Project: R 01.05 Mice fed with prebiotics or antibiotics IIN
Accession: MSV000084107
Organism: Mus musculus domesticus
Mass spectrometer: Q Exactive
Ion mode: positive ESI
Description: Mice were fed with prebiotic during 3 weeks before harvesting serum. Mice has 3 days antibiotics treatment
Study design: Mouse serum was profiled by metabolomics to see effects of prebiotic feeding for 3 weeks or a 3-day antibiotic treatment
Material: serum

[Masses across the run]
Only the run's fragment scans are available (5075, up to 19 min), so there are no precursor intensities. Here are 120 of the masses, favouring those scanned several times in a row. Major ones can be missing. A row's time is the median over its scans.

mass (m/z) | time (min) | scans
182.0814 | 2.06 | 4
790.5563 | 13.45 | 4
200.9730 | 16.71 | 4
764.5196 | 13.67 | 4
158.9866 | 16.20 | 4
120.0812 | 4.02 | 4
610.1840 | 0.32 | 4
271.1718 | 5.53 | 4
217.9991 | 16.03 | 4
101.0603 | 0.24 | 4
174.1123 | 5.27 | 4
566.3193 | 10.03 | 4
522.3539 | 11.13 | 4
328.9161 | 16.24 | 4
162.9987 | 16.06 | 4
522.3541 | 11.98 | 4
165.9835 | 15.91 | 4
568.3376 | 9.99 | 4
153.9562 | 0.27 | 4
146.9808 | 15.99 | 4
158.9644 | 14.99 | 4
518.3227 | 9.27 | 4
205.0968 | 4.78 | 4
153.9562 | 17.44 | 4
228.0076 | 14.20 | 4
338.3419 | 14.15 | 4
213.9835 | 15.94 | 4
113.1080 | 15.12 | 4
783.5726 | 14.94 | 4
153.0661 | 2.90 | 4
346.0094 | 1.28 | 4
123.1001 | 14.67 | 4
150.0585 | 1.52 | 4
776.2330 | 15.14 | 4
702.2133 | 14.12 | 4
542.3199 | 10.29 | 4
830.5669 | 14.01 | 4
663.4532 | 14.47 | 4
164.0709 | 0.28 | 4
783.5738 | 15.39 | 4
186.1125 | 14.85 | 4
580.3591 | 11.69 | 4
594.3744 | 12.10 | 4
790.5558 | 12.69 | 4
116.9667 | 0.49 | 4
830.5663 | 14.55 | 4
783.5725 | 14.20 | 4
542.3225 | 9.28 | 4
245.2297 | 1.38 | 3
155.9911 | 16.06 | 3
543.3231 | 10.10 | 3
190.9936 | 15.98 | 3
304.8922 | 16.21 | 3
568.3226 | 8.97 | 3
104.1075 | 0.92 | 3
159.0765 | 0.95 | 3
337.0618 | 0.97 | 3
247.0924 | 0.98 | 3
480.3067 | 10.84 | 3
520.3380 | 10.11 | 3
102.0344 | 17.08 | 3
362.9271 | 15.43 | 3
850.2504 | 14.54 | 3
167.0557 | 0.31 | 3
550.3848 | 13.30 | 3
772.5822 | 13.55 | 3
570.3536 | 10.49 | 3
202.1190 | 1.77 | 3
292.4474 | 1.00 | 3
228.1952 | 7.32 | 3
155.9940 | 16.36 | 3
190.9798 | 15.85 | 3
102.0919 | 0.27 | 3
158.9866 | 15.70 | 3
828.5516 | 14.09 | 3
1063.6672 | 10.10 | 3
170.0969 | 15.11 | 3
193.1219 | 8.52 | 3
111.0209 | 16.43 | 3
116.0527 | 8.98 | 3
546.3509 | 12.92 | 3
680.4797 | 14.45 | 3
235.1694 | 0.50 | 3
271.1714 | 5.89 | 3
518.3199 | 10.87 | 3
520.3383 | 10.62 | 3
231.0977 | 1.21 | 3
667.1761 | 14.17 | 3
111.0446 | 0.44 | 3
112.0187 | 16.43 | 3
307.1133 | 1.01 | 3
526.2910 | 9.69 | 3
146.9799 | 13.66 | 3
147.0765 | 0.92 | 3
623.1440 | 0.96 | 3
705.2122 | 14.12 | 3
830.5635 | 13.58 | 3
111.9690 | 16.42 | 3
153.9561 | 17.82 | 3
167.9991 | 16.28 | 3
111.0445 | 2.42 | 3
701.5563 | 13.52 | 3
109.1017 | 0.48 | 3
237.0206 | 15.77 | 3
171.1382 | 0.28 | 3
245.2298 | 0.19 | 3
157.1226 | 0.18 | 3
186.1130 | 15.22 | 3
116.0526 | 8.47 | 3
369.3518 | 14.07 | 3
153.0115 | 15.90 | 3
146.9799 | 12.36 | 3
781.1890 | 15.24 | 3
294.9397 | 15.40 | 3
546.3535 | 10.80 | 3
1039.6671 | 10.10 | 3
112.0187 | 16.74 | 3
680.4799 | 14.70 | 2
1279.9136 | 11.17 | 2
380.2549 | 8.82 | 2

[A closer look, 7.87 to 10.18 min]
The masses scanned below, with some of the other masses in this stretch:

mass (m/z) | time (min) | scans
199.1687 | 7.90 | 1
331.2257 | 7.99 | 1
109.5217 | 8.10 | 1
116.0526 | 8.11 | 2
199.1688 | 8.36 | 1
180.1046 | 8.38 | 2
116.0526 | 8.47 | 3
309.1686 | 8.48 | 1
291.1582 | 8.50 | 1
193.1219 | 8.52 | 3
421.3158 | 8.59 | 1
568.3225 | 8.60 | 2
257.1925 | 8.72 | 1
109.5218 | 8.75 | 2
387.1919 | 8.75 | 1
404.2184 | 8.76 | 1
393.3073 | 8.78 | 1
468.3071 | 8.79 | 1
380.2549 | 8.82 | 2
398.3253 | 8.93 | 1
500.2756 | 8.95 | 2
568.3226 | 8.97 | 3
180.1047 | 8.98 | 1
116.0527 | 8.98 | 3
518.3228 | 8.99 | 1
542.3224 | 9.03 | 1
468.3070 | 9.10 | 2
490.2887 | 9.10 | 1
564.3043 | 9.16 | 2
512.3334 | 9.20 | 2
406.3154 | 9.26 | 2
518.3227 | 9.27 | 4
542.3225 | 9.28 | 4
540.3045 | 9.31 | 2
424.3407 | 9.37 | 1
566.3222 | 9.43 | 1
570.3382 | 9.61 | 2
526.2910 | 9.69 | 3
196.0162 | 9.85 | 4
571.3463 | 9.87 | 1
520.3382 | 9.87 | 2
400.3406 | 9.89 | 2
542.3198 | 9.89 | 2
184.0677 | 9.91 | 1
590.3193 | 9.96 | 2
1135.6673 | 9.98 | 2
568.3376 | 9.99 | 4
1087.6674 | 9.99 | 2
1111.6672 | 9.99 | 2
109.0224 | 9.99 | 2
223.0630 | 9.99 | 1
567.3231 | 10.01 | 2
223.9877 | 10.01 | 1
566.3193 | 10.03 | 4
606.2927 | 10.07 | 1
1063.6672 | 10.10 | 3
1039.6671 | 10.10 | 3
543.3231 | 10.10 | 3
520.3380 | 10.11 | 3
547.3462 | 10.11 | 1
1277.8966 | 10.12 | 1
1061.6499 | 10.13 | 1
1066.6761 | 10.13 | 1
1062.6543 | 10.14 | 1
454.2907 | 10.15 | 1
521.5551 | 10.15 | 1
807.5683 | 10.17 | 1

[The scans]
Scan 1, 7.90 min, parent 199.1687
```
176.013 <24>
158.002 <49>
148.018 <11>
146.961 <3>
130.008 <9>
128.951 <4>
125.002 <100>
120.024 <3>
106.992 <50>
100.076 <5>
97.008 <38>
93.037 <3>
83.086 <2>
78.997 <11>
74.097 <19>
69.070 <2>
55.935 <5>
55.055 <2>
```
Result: Best ion formula, uncertain: C12H23O2+. This spectrum alone may not be enough to confirm it. Some main peaks are unassigned, so the spectrum may be mixed.

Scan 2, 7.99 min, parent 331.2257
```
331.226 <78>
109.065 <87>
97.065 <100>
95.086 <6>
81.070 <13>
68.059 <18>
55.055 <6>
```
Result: [M+H]+ of C21H30O3; best candidate, uncertain: 21-hydroxyprogesterone64-85-7, CC12CCC(=O)C=C1CCC1C2CCC2(C)C(C(=O)CO)CCC12. Confidence 0.51. Class: Steroids and steroid derivatives.
Ranked candidates for C21H30O3 [M+H]+: 21-hydroxyprogesterone64-85-7, CC12CCC(=O)C=C1CCC1C2CCC2(C)C(C(=O)CO)CCC12: 0.51 | 16alpha-hydroxyprogesterone, CC(=O)C1C(O)CC2C3CCC4=CC(=O)CCC4(C)C3CCC21C: 0.15 | hydroxyprogesterone, CC(=O)C1(O)CCC2C3CCC4=CC(=O)CCC4(C)C3CCC21C: 0.07 | CC12CCC(=O)C=C1CCC1C2CCC2(C)C1CCC21OC1(C)O: 0.06 | CCC12CCC3C(CCC4=CC(=O)CCC43C)C1CCC2C(=O)O: 0.04 | not listed: 0.17
Assigned peaks: 55.055 C4H7+ | 81.070 C6H9+ | 95.086 C7H11+ | 97.065 C6H9O+ | 109.065 C7H9O+ | 331.226 C21H31O3+ (precursor)

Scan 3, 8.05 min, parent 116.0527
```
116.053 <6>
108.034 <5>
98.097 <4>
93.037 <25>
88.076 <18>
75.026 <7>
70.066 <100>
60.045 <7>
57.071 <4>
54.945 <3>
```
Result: Ion C5H10NS+, likely [M+H]+ of C5H9NS; structure open. Confidence 0.86.
Assigned peaks: 70.066 C4H8N+ | 75.026 C3H7S+ | 116.053 C5H10NS+ (precursor)

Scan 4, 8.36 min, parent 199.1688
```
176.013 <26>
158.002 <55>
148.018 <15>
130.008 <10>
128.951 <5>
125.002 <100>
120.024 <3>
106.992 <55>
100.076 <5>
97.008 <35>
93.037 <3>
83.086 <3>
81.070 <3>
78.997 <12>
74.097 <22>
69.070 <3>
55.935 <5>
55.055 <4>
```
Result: Best ion formula, uncertain: C12H23O2+. This spectrum alone may not be enough to confirm it. Some main peaks are unassigned, so the spectrum may be mixed.

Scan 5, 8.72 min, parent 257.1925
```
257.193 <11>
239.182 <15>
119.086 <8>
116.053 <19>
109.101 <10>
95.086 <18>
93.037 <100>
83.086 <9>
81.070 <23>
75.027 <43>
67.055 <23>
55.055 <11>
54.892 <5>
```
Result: Likely aluminium adduct ion: AlC13H28NO2+. Confidence 0.63.

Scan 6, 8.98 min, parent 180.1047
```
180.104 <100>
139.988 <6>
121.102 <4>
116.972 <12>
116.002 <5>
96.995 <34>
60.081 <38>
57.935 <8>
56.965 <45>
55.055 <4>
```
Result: Fragments with one fitting formula: 60.081 C3H10N+. Formula: undetermined. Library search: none.

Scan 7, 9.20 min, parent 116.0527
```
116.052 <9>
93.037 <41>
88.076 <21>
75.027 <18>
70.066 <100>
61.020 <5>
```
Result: Ion C5H10NS+, likely [M+H]+ of C5H9NS; structure open. Confidence 0.86.
Assigned peaks: 70.066 C4H8N+ | 75.027 C3H7S+ | 116.052 C5H10NS+ (precursor)

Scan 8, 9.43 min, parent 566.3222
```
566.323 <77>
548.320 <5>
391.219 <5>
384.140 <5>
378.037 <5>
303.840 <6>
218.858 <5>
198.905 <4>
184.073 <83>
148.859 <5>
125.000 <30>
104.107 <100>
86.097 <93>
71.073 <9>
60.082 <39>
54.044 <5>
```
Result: Best ion formula, uncertain: C30H49NO7P+. Confidence 0.51.
Assigned peaks: 60.082 C3H10N+ | 86.097 C5H12N+ | 104.107 C5H14NO+ | 125.000 C2H6O4P+ | 184.073 C5H15NO4P+ | 566.323 C30H49NO7P+ (precursor)

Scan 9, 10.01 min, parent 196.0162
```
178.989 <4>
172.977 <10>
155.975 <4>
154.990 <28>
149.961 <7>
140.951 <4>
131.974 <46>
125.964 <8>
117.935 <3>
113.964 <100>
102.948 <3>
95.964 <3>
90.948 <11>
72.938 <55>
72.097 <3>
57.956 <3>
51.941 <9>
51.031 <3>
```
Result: Reads as inorganic or metal-containing ion. Confidence 0.80.

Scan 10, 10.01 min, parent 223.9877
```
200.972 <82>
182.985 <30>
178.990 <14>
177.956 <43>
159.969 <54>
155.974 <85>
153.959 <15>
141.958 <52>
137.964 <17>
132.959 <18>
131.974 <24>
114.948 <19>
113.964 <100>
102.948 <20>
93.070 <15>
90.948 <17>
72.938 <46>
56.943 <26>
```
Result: Reads as inorganic or metal-containing ion. Confidence 0.80.

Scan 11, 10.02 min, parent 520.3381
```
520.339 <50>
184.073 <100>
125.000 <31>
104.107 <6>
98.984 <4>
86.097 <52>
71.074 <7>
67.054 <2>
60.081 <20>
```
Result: Lipid: LPC 18:2 (C26H50NO7P, [M+H]+).
Assigned peaks: 60.081 C3H10N+ | 86.097 C5H12N+ | 98.984 H4O4P+ | 104.107 C5H14NO+ | 125.000 C2H6O4P+ | 184.073 C5H15NO4P+ | 520.339 C26H51NO7P+ (precursor)

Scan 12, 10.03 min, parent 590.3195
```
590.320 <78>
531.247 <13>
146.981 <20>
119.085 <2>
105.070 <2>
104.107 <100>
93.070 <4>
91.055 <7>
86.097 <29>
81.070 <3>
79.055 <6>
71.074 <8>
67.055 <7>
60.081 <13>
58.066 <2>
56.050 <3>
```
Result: Tentatively the lipid LPC 22:6 (C30H50NO7P, [M+Na]+). Confidence 0.69.
Assigned peaks: 60.081 C3H10N+ | 67.055 C5H7+ | 79.055 C6H7+ | 86.097 C5H12N+ | 91.055 C7H7+ | 93.070 C7H9+ | 104.107 C5H14NO+ | 146.981 C2H5NaO4P+ | 531.247 C27H41NaO7P+ | 590.320 C30H50NNaO7P+ (precursor)

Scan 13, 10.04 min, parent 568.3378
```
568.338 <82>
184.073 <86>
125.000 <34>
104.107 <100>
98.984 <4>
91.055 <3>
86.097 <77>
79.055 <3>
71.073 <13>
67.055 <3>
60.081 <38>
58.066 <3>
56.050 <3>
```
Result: Elutes with scan 12, and the two masses fit one molecule, C30H50NO7P, as [M+Na]+ there and [M+H]+ here. Lipid: LPC 22:6 (C30H50NO7P, [M+H]+).
Assigned peaks: 60.081 C3H10N+ | 86.097 C5H12N+ | 104.107 C5H14NO+ | 125.000 C2H6O4P+ | 184.073 C5H15NO4P+ | 568.338 C30H51NO7P+ (precursor)

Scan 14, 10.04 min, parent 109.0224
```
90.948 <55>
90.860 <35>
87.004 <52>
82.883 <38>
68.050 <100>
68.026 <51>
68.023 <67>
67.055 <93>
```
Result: Reads as inorganic or metal-containing ion. This scan alone may not settle the call. Confidence 0.76.

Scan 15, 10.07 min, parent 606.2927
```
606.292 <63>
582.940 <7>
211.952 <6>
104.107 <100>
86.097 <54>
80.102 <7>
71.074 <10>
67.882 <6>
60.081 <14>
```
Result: Comes out with scan 13, and together they fit one molecule, C30H50NO7P, as [M+H]+ there and [M+K]+ here. Likely the lipid LPC 22:6 (C30H50NO7P, [M+K]+). Another ion of the same compound would help confirm this. Confidence 0.72.
Assigned peaks: 60.081 C3H10N+ | 86.097 C5H12N+ | 104.107 C5H14NO+ | 211.952 C5H4KNO4P+ | 606.292 C30H50KNO7P+ (precursor)

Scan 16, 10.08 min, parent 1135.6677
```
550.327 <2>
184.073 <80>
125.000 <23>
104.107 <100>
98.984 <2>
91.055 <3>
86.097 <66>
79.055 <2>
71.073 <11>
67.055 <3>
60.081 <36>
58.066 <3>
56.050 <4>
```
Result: Comes out with scan 13, and together they fit one molecule, C30H50NO7P, as [M+H]+ there and [2M+H]+ here. So this ion is probably C60H101N2O14P2+.
Assigned peaks: 56.050 C3H6N+ | 60.081 C3H10N+ | 86.097 C5H12N+ | 104.107 C5H14NO+ | 125.000 C2H6O4P+ | 184.073 C5H15NO4P+

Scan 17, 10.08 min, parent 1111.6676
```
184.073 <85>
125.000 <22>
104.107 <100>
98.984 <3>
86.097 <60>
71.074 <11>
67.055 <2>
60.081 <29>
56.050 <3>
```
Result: Fragments with one fitting formula: 104.107 C5H14NO+, 86.097 C5H12N+, 60.081 C3H10N+. Possible markers: 104.107 (choline). Formula: undetermined. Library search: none.

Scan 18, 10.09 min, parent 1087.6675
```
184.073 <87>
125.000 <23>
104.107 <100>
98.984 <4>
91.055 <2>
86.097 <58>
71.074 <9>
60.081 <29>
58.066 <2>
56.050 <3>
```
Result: Likely the lipid LPC 20:4 (C28H50NO7P, [2M+H]+). Another ion of the same compound would help confirm this. Confidence 0.72.
Assigned peaks: 60.081 C3H10N+ | 86.097 C5H12N+ | 104.107 C5H14NO+ | 125.000 C2H6O4P+ | 184.073 C5H15NO4P+

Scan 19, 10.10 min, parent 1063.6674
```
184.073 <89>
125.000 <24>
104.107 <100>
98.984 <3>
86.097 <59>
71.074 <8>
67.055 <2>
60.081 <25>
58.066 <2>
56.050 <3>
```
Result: Fragments with one fitting formula: 104.107 C5H14NO+, 86.097 C5H12N+, 60.081 C3H10N+. Possible markers: 104.107 (choline). Formula: undetermined. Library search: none.

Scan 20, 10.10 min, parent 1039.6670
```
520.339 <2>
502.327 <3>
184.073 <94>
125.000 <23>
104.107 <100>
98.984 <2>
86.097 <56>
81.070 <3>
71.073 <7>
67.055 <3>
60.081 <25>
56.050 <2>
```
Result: Elutes with scan 11, and together they fit one molecule, C26H50NO7P, as [M+H]+ there and [2M+H]+ here. The ion is then C52H101N2O14P2+.
Assigned peaks: 60.081 C3H10N+ | 86.097 C5H12N+ | 104.107 C5H14NO+ | 125.000 C2H6O4P+ | 184.073 C5H15NO4P+

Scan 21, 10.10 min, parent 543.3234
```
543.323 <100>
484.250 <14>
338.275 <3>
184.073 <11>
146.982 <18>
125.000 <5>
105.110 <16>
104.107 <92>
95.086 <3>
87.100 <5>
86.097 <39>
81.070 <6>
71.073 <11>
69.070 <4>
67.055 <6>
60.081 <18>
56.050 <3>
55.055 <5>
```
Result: Likely the lipid LPC 18:2 (C26H50NO7P, [M+Na]+). What was isolated is the M+1 isotope of that ion. Confidence 0.75.

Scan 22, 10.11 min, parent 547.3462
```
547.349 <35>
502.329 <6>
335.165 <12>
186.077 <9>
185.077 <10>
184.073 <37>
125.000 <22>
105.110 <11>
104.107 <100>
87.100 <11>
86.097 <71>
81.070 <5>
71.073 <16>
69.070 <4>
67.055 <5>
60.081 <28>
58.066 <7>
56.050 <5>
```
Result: Fragments with one fitting formula: 104.107 C5H14NO+, 86.097 C5H12N+, 67.055 C5H7+, 60.081 C3H10N+, 58.066 C3H8N+, 56.050 C3H6N+. Possible markers: 104.107 (choline). Formula: undetermined. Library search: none. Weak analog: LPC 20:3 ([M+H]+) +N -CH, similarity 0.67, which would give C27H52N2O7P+.

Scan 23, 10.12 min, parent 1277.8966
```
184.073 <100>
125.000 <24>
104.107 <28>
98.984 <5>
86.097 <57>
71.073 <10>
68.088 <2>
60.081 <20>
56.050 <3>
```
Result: Fragments with one fitting formula: 104.107 C5H14NO+, 86.097 C5H12N+, 60.081 C3H10N+. Possible markers: 104.107 (choline). Formula: undetermined. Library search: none.

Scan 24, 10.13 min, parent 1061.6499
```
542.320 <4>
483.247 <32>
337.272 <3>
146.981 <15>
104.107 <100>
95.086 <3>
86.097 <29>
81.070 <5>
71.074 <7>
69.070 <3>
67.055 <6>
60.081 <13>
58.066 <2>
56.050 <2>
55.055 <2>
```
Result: Best ion formula, uncertain: C52H100N2NaO14P2+. Confidence 0.62.
Assigned peaks: 60.081 C3H10N+ | 67.055 C5H7+ | 81.070 C6H9+ | 86.097 C5H12N+ | 104.107 C5H14NO+

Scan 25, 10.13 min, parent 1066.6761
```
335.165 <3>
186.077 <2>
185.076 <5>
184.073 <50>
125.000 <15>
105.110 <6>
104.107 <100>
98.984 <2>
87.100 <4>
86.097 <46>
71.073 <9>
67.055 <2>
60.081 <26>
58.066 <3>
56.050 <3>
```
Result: Fragments with one fitting formula: 104.107 C5H14NO+, 86.097 C5H12N+, 60.081 C3H10N+. Possible markers: 104.107 (choline). Formula: undetermined. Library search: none.

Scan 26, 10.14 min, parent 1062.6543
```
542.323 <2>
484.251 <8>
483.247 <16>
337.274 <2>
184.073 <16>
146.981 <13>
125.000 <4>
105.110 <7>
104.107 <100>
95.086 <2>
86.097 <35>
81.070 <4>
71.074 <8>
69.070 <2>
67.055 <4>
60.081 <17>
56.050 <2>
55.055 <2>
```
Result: Fragments with one fitting formula: 104.107 C5H14NO+, 86.097 C5H12N+, 60.081 C3H10N+. Possible markers: 104.107 (choline). Formula: undetermined. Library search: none.

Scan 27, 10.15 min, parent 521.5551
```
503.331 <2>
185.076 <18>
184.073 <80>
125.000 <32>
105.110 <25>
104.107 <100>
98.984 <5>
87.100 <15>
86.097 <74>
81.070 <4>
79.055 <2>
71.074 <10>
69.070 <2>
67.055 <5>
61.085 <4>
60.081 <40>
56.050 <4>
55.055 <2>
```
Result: Fragments with one fitting formula: 104.107 C5H14NO+, 86.097 C5H12N+, 60.081 C3H10N+. Possible markers: 104.107 (choline). Formula: undetermined. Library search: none.

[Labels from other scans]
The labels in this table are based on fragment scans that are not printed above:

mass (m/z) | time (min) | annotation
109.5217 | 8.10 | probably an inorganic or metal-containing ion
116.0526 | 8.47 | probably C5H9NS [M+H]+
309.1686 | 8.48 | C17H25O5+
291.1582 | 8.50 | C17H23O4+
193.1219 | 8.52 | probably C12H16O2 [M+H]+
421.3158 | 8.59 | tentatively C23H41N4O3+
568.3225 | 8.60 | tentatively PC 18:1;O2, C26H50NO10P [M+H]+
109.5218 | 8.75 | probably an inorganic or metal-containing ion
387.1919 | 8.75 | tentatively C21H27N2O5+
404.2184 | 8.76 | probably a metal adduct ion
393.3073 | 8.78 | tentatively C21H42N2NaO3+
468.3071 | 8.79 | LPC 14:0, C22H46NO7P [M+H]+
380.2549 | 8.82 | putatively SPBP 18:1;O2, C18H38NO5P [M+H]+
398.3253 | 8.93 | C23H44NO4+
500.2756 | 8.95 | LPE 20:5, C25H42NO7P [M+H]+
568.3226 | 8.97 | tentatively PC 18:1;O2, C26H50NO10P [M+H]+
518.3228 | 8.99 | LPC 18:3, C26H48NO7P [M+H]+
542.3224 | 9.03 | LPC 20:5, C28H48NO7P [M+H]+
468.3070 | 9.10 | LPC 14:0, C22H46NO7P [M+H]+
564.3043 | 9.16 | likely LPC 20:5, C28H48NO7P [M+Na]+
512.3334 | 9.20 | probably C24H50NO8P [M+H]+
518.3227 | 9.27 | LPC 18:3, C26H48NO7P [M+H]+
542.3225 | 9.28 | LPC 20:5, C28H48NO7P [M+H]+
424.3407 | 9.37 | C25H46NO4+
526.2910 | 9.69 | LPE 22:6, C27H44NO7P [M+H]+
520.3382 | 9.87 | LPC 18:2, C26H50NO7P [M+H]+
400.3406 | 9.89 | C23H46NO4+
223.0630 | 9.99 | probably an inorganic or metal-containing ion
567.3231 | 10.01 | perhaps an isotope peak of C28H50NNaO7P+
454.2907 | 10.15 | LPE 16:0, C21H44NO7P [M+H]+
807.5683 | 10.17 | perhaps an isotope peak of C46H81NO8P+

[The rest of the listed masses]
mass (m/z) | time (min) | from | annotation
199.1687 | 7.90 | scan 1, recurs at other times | tentatively C12H23O2+ (the spectrum may be mixed) (perhaps background, or a peak's tail)
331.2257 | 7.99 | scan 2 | tentatively 21-hydroxyprogesterone64-85-7, C21H30O3 [M+H]+
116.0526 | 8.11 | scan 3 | probably C5H9NS [M+H]+
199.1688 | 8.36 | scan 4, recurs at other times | tentatively C12H23O2+ (the spectrum may be mixed) (perhaps background, or a peak's tail)
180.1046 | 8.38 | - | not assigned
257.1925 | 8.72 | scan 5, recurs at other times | probably an aluminium adduct ion (perhaps background, or a peak's tail)
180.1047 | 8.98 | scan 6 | not assigned
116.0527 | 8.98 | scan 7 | probably C5H9NS [M+H]+
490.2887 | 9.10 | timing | probably [M+Na]+ of the molecule that gives 468.3070 (LPC 14:0)
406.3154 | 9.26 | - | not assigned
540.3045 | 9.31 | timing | probably [M+Na]+ of the molecule that gives 518.3227 (LPC 18:3)
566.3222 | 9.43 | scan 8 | tentatively C30H49NO7P+
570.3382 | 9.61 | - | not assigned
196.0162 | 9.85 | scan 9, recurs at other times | probably an inorganic or metal-containing ion (perhaps background, or a peak's tail)
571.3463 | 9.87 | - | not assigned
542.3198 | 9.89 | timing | probably [M+Na]+ of the molecule that gives 520.3382 (LPC 18:2)
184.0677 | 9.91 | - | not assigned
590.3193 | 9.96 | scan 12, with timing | probably [M+Na]+ of the molecule that gives 568.3376 (LPC 22:6)
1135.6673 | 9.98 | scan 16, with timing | probably [2M+H]+ of the molecule that gives 568.3376 (LPC 22:6)
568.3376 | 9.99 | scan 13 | LPC 22:6, C30H50NO7P [M+H]+
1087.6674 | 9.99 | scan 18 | likely LPC 20:4, C28H50NO7P [2M+H]+
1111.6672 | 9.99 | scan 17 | not assigned
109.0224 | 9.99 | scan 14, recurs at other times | probably an inorganic or metal-containing ion (perhaps background, or a peak's tail)
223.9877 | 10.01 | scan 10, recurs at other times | probably an inorganic or metal-containing ion (perhaps background, or a peak's tail)
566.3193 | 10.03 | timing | probably [M+Na]+ of the molecule that gives 1087.6674 (likely LPC 20:4)
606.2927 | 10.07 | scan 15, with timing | probably [M+K]+ of the molecule that gives 568.3376 (LPC 22:6)
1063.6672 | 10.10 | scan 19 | not assigned
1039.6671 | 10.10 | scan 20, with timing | probably [2M+H]+ of the molecule that gives 520.3380 (LPC 18:2)
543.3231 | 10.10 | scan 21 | perhaps an isotope peak of C26H50NNaO7P+
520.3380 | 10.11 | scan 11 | LPC 18:2, C26H50NO7P [M+H]+
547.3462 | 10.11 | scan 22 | not assigned
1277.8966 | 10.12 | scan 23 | not assigned
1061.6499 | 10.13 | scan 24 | tentatively C52H100N2NaO14P2+
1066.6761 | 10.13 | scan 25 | not assigned
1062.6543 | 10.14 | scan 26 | not assigned
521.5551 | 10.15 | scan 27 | not assigned

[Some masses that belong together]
- At 9.10 min, 2 masses probably come from one molecule, LPC 14:0 (C22H46NO7P): 468.3070 [M+H]+ and 490.2887 [M+Na]+.
- At 9.27 min, 2 masses probably come from one molecule, LPC 18:3 (C26H48NO7P): 518.3227 [M+H]+ and 540.3045 [M+Na]+.
- At 9.87 min, 2 masses probably come from one molecule, LPC 18:2 (C26H50NO7P): 520.3382 [M+H]+ and 542.3198 [M+Na]+.
- At 9.99 min, 4 masses probably come from one molecule, LPC 22:6 (C30H50NO7P): 568.3376 [M+H]+, 590.3193 [M+Na]+, 606.2927 [M+K]+ and 1135.6673 [2M+H]+.
- At 9.99 min, 2 masses probably come from one molecule, likely LPC 20:4 (C28H50NO7P): 1087.6674 [2M+H]+ and 566.3193 [M+Na]+.
- At 10.11 min, 2 masses probably come from one molecule, LPC 18:2 (C26H50NO7P): 520.3380 [M+H]+ and 1039.6671 [2M+H]+.